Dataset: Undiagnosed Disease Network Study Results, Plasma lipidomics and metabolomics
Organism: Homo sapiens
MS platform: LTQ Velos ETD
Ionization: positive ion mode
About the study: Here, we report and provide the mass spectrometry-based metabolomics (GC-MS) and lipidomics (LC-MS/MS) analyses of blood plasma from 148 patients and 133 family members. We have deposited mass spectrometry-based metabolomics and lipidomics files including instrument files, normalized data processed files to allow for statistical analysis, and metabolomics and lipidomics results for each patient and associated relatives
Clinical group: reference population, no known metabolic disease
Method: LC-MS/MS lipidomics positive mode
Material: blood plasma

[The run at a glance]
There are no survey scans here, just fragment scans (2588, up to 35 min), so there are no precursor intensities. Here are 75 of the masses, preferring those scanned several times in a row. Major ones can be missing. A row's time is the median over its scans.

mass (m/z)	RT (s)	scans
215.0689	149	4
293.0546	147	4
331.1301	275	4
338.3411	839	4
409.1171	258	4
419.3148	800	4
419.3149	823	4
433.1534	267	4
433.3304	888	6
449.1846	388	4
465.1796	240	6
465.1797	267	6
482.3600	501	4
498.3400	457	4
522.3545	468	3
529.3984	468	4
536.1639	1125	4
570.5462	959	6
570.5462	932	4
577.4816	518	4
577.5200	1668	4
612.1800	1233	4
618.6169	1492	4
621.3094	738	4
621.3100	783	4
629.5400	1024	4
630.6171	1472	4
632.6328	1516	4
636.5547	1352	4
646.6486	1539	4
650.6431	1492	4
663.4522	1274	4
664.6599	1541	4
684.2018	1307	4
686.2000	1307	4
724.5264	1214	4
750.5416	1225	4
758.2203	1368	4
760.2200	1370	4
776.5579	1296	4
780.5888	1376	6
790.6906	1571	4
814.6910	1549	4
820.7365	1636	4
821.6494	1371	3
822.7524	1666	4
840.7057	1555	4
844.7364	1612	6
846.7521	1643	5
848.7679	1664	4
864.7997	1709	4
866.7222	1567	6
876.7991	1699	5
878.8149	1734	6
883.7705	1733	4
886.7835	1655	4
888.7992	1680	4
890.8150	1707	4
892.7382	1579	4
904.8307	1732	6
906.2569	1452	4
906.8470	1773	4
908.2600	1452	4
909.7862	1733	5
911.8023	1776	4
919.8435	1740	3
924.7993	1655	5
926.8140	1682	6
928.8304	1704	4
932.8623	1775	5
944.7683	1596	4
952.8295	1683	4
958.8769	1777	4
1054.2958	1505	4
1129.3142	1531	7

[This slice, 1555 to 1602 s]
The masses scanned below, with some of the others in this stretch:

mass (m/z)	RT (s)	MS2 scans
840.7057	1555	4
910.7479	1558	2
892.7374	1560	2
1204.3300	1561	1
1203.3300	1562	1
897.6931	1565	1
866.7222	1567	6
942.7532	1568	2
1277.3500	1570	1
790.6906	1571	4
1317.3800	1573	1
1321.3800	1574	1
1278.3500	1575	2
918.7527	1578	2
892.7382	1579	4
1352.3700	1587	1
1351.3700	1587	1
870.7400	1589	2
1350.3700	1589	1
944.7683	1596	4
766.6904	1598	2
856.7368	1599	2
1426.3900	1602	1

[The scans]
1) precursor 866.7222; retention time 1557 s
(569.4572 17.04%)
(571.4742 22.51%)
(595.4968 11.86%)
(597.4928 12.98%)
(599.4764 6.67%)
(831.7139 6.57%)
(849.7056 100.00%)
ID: Composition C55H96NO6+; not identified further.

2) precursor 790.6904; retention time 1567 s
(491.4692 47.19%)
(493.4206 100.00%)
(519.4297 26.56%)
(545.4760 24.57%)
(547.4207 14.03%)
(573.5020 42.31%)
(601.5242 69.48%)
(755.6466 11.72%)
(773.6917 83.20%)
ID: Composition C49H92NO6+; not identified further. This scan alone may not settle the call.

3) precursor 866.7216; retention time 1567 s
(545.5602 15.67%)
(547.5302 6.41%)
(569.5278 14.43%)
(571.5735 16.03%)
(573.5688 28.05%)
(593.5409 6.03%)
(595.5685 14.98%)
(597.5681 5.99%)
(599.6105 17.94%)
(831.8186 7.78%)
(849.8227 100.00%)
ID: Best ion formula, uncertain: C55H96NO6+.

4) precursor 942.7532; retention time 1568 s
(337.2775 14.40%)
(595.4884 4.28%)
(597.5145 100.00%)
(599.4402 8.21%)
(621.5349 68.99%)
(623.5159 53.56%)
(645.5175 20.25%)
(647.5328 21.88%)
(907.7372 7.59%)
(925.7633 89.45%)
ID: Best ion formula, uncertain: C61H100NO6+.

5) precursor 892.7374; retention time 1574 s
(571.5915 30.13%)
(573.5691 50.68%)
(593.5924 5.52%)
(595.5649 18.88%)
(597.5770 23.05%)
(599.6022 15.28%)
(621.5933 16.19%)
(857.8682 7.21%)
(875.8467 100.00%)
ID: Composition C57H98NO6+; not identified further. This scan alone may not settle the call.

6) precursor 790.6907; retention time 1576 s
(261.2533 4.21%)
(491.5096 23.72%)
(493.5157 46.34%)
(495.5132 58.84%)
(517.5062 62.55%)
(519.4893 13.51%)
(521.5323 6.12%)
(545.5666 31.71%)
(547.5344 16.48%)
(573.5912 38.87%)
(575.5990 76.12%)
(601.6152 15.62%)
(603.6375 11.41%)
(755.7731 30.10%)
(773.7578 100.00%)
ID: Best ion formula, uncertain: C49H92NO6+. This scan alone may not settle the call.

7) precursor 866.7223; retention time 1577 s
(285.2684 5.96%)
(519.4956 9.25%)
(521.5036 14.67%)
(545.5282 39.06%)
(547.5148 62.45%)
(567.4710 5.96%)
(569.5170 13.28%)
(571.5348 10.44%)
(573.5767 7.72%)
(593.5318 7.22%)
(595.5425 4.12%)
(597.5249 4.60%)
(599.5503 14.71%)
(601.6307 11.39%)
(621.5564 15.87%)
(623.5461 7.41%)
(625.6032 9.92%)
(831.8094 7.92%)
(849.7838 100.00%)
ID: Best ion formula, uncertain: C55H96NO6+. This scan alone may not settle the call.

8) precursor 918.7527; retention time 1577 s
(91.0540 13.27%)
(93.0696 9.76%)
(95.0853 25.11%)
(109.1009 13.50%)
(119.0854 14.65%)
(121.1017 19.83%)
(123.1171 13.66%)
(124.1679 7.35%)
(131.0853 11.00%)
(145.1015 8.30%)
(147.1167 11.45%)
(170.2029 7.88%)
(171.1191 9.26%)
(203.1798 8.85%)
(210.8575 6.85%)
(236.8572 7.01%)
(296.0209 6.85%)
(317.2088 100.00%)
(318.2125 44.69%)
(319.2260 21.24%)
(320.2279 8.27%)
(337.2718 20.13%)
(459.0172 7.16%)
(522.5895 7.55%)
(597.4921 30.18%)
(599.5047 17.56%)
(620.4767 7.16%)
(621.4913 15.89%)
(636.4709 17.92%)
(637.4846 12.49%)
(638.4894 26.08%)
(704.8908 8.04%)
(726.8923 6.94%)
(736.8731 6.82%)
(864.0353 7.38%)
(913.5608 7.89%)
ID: Composition C59H100NO6+; not identified further. Class: Glycerolipids.
Fragment ions:
- 91.0540: C7H7+
- 93.0696: C7H9+
- 95.0853: C7H11+
- 109.1009: C8H13+
- 119.0854: C9H11+
- 121.1017: C9H13+
- 123.1171: C9H15+
- 131.0853: C10H11+
- 145.1015: C11H13+
- 147.1167: C11H15+
- 203.1798: C15H23+
- 319.2260: C20H31O3+
- 597.4921: C42H63NO+•
- 599.5047: C39H67O4+
- 638.4894: C41H66O5+•

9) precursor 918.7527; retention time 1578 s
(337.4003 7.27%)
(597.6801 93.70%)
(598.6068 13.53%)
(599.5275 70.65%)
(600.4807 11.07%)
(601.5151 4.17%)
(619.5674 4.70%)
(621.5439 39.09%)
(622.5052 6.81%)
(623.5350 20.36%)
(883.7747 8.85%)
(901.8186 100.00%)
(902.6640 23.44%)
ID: Best ion formula, uncertain: C59H100NO6+.

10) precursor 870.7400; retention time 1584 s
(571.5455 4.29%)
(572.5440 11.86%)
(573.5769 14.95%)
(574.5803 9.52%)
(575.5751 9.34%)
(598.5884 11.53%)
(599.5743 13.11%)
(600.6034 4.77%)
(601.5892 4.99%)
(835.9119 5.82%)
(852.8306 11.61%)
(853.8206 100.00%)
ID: Best ion formula, uncertain: C55H98NO6+. What was isolated is the M+2 isotope of that ion.

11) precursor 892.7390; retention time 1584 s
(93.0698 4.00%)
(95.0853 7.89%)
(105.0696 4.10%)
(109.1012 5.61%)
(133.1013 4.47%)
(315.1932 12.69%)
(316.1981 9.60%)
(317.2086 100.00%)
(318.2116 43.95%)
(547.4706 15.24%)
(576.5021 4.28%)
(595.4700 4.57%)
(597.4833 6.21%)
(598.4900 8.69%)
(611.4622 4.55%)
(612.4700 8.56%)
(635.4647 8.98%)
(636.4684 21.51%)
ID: Best ion formula, uncertain: C57H98NO6+. This scan alone may not settle the call.

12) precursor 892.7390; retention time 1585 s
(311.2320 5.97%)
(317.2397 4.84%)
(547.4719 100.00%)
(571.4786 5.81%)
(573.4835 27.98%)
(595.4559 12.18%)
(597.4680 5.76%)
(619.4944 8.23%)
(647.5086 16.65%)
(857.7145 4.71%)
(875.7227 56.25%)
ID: Composition C57H98NO6+; not identified further. This scan alone may not settle the call.

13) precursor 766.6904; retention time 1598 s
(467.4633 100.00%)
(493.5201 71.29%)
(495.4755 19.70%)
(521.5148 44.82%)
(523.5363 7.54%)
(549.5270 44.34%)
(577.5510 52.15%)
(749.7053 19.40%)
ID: Best ion formula, uncertain: C47H92NO6+. This scan alone may not settle the call.

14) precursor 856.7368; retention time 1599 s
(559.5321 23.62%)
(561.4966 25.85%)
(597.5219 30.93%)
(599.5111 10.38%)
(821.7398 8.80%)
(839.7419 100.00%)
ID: Composition C54H98NO6+; not identified further.

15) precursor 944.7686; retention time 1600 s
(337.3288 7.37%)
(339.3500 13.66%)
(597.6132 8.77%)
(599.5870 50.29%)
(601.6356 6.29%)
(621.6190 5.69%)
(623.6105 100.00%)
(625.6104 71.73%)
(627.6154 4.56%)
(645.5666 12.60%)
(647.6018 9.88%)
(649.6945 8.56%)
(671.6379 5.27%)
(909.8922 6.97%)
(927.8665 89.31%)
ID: Best ion formula, uncertain: C61H102NO6+.
Fragment ions:
- 621.6190: C41H81O3+
- 623.6105: C44H79O+
- 625.6104: C40H81O4+
- 645.5666: C41H75NO4+•

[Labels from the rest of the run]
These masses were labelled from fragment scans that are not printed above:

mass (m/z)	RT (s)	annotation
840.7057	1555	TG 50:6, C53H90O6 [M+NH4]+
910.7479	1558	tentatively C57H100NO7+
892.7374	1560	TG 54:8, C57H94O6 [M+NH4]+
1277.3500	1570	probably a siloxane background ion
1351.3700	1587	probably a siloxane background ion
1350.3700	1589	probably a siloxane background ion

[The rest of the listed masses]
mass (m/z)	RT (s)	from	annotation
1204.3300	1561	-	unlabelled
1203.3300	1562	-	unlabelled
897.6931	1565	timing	probably [M+Na]+ of the molecule that gives 892.7374 (TG 54:8)
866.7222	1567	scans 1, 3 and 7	probably C55H96NO6+
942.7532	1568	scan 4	tentatively C61H100NO6+
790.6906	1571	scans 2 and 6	probably C49H92NO6+
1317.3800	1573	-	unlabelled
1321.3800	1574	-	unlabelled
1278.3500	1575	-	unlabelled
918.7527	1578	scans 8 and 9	C59H100NO6+
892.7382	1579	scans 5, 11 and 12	probably C57H98NO6+
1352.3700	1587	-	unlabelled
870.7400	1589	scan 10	perhaps an isotope peak of C55H98NO6+
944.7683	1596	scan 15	tentatively C61H102NO6+
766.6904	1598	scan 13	tentatively C47H92NO6+
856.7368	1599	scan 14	probably C54H98NO6+
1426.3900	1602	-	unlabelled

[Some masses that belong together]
- At 1560 s, 2 masses probably come from one molecule, TG 54:8 (C57H94O6): 892.7374 [M+NH4]+ and 897.6931 [M+Na]+.